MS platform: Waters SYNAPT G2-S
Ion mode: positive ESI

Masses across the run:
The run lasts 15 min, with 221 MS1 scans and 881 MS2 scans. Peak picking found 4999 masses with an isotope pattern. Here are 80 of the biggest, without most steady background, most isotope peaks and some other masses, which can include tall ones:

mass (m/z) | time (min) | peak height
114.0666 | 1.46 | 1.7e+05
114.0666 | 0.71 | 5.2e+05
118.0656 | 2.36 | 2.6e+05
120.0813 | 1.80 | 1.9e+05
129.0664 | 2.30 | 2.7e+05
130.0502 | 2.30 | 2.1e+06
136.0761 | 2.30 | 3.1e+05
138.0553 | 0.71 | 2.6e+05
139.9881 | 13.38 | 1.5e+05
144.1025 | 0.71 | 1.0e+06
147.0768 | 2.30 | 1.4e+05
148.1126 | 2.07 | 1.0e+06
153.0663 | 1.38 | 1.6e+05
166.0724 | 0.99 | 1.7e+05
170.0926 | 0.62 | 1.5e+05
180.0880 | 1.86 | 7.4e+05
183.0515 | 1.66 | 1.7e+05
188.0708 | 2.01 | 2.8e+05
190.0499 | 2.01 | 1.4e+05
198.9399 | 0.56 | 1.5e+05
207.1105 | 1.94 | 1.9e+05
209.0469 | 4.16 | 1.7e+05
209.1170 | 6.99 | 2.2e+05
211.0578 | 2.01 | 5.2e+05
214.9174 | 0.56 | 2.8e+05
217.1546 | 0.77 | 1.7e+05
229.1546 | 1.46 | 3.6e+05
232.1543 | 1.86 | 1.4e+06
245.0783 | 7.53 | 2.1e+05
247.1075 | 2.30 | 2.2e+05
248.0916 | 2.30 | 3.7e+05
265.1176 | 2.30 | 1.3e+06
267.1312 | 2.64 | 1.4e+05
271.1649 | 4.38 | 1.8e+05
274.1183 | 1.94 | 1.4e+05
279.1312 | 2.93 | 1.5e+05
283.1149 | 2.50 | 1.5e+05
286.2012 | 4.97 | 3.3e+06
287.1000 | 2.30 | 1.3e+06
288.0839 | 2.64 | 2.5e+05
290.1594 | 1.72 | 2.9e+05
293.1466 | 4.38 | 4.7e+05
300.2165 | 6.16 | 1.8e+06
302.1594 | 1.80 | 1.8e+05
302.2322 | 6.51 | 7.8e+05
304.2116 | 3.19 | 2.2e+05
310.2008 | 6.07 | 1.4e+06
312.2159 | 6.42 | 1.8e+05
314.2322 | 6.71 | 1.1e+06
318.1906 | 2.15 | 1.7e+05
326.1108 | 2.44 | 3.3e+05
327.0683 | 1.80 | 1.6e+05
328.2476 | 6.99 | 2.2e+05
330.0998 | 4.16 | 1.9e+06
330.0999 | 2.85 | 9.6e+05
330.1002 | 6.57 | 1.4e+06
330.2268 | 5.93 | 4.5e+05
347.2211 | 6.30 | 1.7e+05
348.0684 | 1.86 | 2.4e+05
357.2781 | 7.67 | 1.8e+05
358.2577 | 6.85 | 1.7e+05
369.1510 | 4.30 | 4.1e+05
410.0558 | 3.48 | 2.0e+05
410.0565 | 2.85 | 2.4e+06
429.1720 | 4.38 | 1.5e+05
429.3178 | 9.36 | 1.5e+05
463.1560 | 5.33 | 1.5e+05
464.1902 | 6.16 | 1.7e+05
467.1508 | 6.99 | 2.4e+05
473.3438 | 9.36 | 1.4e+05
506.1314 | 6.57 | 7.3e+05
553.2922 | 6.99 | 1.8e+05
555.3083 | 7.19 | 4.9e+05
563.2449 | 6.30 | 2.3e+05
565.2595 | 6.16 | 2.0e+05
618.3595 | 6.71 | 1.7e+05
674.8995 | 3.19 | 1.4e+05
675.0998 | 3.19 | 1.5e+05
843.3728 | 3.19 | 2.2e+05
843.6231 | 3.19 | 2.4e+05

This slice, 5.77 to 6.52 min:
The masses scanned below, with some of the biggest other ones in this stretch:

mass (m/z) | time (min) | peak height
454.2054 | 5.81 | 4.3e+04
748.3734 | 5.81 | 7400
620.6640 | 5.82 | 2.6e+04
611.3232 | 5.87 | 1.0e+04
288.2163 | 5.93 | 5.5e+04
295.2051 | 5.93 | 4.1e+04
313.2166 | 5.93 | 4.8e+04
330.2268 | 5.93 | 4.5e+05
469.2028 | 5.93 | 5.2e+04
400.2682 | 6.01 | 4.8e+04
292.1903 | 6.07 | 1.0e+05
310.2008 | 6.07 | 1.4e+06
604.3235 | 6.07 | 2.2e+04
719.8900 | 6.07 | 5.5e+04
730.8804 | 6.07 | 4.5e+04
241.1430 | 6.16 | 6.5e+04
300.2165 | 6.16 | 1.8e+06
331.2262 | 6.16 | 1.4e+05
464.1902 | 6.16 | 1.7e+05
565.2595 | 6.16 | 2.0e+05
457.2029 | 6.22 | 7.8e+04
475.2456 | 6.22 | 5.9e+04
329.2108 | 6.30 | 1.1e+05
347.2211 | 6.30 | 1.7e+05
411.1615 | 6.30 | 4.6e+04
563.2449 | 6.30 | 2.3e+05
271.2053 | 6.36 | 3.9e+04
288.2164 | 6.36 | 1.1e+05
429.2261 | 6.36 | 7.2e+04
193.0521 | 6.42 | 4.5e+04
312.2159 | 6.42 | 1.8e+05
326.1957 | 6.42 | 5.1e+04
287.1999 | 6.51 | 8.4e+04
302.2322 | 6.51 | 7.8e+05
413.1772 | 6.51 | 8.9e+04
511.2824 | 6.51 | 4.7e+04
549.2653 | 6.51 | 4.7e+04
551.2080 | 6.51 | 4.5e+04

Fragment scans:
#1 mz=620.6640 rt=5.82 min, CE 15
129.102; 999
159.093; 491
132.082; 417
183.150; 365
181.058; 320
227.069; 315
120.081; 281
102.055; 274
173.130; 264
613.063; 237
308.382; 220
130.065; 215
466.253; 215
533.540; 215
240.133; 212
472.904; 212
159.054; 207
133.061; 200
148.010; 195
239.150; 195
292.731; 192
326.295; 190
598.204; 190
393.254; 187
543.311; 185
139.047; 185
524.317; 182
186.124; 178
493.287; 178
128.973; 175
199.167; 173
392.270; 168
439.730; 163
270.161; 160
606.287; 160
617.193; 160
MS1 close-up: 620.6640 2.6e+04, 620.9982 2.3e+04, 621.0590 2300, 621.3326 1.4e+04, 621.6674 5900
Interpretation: Small ions: 130.065 C9H8N+, 120.081 C8H10N+, 102.055 C4H8NO2+. Commonly read as 130.065 (indole methylene), 120.081 (phenylalanine immonium), though other structures fit. The spectrum may be mixed.

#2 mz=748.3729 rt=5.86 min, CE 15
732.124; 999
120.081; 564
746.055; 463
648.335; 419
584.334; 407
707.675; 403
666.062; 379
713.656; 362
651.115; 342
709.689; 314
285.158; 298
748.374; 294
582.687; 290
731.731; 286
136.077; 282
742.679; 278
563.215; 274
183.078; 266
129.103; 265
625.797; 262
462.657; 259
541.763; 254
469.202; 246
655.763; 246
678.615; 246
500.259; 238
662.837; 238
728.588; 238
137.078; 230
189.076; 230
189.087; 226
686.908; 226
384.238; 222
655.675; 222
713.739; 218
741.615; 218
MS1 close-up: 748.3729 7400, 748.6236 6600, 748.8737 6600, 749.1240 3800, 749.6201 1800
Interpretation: Small ions: 136.077 C8H10NO+, 120.081 C8H10N+. Commonly read as 136.077 (tyrosine immonium), 120.081 (phenylalanine immonium), though other structures fit. The spectrum may be mixed.

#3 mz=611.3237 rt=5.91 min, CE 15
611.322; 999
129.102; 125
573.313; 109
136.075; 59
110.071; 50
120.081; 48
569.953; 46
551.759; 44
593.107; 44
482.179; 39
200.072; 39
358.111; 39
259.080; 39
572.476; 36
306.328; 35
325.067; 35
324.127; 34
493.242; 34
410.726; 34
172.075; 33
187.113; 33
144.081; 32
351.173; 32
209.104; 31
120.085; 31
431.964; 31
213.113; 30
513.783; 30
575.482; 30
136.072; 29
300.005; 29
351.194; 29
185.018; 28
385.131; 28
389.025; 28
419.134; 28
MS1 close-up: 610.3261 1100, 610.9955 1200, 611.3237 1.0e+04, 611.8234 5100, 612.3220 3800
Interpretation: Small ions: 144.081 C10H10N+, 120.081 C8H10N+. Commonly read as 120.081 (phenylalanine immonium), though other structures fit. The spectrum may be mixed.

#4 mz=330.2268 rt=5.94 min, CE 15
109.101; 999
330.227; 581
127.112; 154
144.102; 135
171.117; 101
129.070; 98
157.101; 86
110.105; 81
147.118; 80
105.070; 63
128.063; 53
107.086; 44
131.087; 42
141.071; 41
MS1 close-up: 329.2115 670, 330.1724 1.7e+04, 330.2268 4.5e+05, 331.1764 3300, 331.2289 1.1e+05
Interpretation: Ion formula C17H32NO5+; adduct and structure open.
Peaks: m/z 330.227 precursor; m/z 171.117 C13H15+; m/z 157.101 C12H13+; m/z 147.118 C11H15+; m/z 144.102 C7H14NO2+; m/z 141.071 C11H9+; m/z 131.087 C10H11+; m/z 129.070 C10H9+; m/z 127.112 C8H15O+; m/z 109.101 C8H13+; m/z 107.086 C8H11+; m/z 105.070 C8H9+

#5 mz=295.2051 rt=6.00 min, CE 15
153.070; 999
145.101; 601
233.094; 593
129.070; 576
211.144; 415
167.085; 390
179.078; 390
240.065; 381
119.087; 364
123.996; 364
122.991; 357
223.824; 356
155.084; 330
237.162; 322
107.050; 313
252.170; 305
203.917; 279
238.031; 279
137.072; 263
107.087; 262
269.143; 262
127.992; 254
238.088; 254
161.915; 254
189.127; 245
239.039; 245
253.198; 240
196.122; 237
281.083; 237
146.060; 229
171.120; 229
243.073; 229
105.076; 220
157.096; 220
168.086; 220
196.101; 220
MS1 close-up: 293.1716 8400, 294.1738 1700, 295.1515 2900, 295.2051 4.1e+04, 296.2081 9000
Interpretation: Ion formula probably C21H27O+. This ion alone may not settle the call. Some main peaks are unassigned, so the spectrum may be mixed.

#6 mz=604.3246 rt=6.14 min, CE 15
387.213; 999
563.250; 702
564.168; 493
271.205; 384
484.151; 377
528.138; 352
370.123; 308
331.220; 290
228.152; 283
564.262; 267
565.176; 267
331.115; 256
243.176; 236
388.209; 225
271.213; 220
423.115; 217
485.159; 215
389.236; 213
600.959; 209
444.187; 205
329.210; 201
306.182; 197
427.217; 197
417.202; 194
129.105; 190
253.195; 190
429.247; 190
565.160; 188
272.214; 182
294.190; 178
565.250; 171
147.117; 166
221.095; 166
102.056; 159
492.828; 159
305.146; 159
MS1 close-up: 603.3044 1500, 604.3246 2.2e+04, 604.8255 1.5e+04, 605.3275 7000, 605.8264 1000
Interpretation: Small ions: 147.117 C11H15+, 102.056 C4H8NO2+. The spectrum may be mixed.

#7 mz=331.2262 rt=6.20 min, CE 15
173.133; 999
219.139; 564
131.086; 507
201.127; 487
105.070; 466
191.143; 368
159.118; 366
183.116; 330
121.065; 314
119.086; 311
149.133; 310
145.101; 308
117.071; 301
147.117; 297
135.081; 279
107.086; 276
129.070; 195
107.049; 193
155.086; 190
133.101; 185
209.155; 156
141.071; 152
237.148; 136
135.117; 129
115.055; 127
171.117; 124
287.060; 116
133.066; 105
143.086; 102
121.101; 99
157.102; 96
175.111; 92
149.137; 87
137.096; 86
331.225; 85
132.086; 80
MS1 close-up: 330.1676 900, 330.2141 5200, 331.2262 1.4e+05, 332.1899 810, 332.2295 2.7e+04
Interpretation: Ion formula C21H31O3+; adduct and structure open.
Peaks: m/z 331.225 precursor; m/z 237.148 C14H21O3+ loss of C7H10; m/z 219.139 C14H19O2+; m/z 209.155 C13H21O2+; m/z 201.127 C14H17O+; m/z 191.143 C13H19O+; m/z 183.116 C14H15+; m/z 175.111 C12H15O+; m/z 173.133 C13H17+; m/z 171.117 C13H15+; m/z 159.118 C12H15+; m/z 157.102 C12H13+; m/z 155.086 C12H11+; m/z 149.133 C11H17+; m/z 147.117 C11H15+; m/z 145.101 C11H13+; m/z 143.086 C11H11+; m/z 141.071 C11H9+; m/z 137.096 C9H13O+; m/z 135.117 C10H15+; m/z 135.081 C9H11O+; m/z 133.101 C10H13+; m/z 133.066 C9H9O+; m/z 131.086 C10H11+; m/z 129.070 C10H9+; m/z 121.101 C9H13+; m/z 121.065 C8H9O+; m/z 119.086 C9H11+; m/z 117.071 C9H9+; m/z 115.055 C9H7+; m/z 107.086 C8H11+; m/z 107.049 C7H7O+; m/z 105.070 C8H9+

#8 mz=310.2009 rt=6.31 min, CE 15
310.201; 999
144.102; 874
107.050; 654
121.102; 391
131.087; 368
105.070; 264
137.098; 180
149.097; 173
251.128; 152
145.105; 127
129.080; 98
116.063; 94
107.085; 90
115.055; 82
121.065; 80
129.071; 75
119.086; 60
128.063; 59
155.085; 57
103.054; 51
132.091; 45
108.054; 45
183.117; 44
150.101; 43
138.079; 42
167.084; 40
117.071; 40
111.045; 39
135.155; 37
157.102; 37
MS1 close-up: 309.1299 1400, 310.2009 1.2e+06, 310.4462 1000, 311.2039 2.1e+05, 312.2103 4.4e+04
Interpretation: Tentatively the lipid CAR 10:3 (C17H27NO4, [M+H]+).
Peaks: m/z 310.201 precursor; m/z 251.128 C14H19O4+ loss of C3H9N; m/z 183.117 C14H15+; m/z 157.102 C12H13+; m/z 155.085 C12H11+; m/z 149.097 C10H13O+; m/z 144.102 C7H14NO2+; m/z 131.087 C10H11+; m/z 129.071 C10H9+; m/z 121.102 C9H13+; m/z 121.065 C8H9O+; m/z 119.086 C9H11+; m/z 117.071 C9H9+; m/z 115.055 C9H7+; m/z 111.045 C6H7O2+; m/z 107.085 C8H11+; m/z 107.050 C7H7O+; m/z 105.070 C8H9+; m/z 103.054 C8H7+

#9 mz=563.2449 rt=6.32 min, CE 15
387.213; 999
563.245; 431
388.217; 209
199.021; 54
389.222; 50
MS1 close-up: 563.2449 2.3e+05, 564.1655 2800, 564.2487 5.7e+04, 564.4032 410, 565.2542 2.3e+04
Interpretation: C27H40NaO11+; most likely C27H40O11 as [M+Na]+. No structure assigned.
Candidates for C27H40O11 [M+Na]+, with the chance of each: Tetrahydroaldosterone-3-glucuronide, CC12CCC(OC3OC(C(=O)O)C(O)C(O)C3O)CC1CCC1C2C2CC3(C(O)O2)C(C(=O)CO)CCC13 (17%); CC12CCC(O)CC1CCC1C2C(=O)CC2(C)C1CCC2(O)C(=O)COC1OC(C(=O)O)C(O)C(O)C1O (12%); not listed (71%)
Peaks: m/z 563.245 precursor; m/z 387.213 C21H32NaO5+; m/z 199.021 C6H8NaO6+

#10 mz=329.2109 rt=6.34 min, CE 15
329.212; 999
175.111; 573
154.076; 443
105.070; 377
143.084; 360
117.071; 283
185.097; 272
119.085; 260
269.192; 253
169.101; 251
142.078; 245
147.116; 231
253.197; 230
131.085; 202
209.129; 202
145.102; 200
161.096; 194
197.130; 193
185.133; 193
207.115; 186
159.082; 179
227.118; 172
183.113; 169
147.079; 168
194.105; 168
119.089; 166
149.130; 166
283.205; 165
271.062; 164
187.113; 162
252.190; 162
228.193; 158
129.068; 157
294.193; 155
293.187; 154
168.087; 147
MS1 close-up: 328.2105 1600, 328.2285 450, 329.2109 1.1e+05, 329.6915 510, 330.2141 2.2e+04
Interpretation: Ion formula C21H29O3+; adduct and structure open.
Candidates, with the chance of each: 21-hydroxy-5beta-pregnane-3,11,20-trione, CC12CC(=O)C3C(CCC4CC(=O)CCC43C)C1CCC2C(=O)CO as [M+H-H2O]+ (20%); CC12CCCC=C1CCC1C2C(=O)CC2(C)C1CCC2(O)C(=O)CO as [M+H-H2O]+ (16%); Nomegestrol, CC(=O)C1(O)CCC2C3C=C(C)C4=CC(=O)CCC4C3CCC21C as [M+H]+ (5%); not listed (59%)
Peaks: m/z 329.212 precursor; m/z 283.205 C20H27O+ loss of CH2O2; m/z 269.192 C19H25O+ loss of C2H4O2; m/z 253.197 C19H25+ loss of C2H4O3; m/z 187.113 C13H15O+; m/z 185.133 C14H17+; m/z 185.097 C13H13O+; m/z 175.111 C12H15O+; m/z 169.101 C13H13+; m/z 161.096 C11H13O+; m/z 159.082 C11H11O+; m/z 147.116 C11H15+; m/z 145.102 C11H13+; m/z 143.084 C11H11+; m/z 131.085 C10H11+; m/z 119.085 C9H11+; m/z 117.071 C9H9+; m/z 105.070 C8H9+

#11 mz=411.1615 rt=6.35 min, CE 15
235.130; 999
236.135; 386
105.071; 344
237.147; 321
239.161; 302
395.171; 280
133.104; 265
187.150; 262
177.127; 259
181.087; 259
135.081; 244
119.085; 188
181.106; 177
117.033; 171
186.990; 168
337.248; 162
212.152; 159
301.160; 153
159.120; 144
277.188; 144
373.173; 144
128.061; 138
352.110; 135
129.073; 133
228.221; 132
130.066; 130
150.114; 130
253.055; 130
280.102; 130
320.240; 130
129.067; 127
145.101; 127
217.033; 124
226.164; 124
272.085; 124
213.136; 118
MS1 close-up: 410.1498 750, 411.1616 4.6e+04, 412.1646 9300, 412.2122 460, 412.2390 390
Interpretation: Precursor loses C6H8O6 to 235.130. Small ions: 145.101 C11H13+, 135.081 C9H11O+, 130.066 C9H8N+, 119.085 C9H11+, 105.071 C8H9+.

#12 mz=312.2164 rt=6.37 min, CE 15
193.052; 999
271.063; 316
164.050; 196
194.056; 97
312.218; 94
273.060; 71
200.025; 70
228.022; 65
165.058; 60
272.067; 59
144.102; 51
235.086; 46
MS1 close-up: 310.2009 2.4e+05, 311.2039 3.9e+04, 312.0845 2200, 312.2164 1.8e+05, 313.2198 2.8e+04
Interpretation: Ion formula probably C17H30NO4+. This scan alone may not settle the call. Some main peaks are unassigned, so the spectrum may be mixed.

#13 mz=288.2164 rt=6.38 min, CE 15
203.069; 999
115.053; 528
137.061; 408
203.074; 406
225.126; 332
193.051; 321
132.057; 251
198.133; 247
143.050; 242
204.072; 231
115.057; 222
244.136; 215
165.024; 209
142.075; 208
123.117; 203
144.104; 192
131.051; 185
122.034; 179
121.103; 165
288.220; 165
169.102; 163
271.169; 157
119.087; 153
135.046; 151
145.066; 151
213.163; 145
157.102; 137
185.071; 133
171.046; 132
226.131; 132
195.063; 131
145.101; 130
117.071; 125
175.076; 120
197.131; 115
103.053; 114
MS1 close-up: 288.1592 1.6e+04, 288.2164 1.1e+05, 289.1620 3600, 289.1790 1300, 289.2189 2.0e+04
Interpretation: Small ions: 123.117 C9H15+.

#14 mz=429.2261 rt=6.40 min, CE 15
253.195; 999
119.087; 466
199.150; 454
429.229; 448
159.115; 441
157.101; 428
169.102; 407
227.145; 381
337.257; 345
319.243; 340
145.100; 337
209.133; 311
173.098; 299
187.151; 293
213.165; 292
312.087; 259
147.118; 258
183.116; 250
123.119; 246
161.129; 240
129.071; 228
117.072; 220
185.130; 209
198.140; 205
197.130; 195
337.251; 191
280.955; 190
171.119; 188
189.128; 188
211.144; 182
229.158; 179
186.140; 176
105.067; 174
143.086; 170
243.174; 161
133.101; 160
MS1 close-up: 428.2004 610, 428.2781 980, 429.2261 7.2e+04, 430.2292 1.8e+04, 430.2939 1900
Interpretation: Ion formula probably C25H33O6+. This scan alone may not settle the call.
Peaks: m/z 429.229 precursor; m/z 253.195 C19H25+; m/z 243.174 C17H23O+; m/z 229.158 C16H21O+; m/z 227.145 C16H19O+; m/z 213.165 C16H21+; m/z 209.133 C16H17+; m/z 199.150 C15H19+; m/z 189.128 C13H17O+; m/z 183.116 C14H15+; m/z 169.102 C13H13+; m/z 157.101 C12H13+; m/z 147.118 C11H15+; m/z 143.086 C11H11+; m/z 133.101 C10H13+; m/z 129.071 C10H9+; m/z 119.087 C9H11+

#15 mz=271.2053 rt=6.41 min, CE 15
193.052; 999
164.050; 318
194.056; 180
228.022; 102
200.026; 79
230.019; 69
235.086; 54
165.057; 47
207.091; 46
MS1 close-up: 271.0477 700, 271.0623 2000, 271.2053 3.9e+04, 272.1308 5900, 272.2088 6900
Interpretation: Ion formula probably C19H27O+. This ion alone may not settle the call. Some main peaks are unassigned, so the spectrum may be mixed.

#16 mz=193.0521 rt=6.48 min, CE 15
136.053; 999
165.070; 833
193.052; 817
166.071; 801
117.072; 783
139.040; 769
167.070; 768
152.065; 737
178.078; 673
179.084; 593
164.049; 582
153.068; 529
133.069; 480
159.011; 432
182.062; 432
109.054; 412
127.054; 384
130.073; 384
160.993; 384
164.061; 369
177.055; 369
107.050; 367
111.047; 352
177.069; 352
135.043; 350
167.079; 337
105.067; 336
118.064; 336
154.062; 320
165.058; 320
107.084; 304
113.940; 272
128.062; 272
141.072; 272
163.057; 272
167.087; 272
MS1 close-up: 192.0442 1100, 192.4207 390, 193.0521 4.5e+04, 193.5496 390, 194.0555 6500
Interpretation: Precursor loses CO to 165.058. Small ions: 127.054 C10H7+, 107.050 C7H7O+.

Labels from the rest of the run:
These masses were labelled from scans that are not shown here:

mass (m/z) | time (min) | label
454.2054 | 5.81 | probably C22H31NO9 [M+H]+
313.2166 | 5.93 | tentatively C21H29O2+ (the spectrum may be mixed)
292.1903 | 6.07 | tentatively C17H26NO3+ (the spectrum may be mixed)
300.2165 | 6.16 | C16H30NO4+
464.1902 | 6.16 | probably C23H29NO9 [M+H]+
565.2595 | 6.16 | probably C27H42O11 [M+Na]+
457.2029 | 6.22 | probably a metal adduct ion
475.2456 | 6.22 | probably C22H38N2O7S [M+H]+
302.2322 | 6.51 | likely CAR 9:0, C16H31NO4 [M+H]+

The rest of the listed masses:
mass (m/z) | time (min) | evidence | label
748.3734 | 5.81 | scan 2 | unknown
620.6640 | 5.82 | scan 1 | unknown
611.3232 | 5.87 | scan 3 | unknown
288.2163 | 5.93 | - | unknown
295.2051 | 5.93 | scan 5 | tentatively C21H27O+ (the spectrum may be mixed)
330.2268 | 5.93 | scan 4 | C17H32NO5+
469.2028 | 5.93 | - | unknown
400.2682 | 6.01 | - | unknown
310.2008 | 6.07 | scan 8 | tentatively CAR 10:3, C17H27NO4 [M+H]+
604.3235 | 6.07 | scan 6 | unknown
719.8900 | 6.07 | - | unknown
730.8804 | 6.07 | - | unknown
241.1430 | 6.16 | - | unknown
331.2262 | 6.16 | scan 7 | C21H31O3+
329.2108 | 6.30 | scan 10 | C21H29O3+
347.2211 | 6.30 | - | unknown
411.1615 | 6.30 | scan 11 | unknown
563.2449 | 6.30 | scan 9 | probably C27H40O11 [M+Na]+
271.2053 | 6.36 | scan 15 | tentatively C19H27O+ (the spectrum may be mixed)
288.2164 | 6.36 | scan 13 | unknown
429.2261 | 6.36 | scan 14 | tentatively C25H33O6+
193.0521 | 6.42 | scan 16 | unknown
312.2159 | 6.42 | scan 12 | tentatively C17H30NO4+ (the spectrum may be mixed)
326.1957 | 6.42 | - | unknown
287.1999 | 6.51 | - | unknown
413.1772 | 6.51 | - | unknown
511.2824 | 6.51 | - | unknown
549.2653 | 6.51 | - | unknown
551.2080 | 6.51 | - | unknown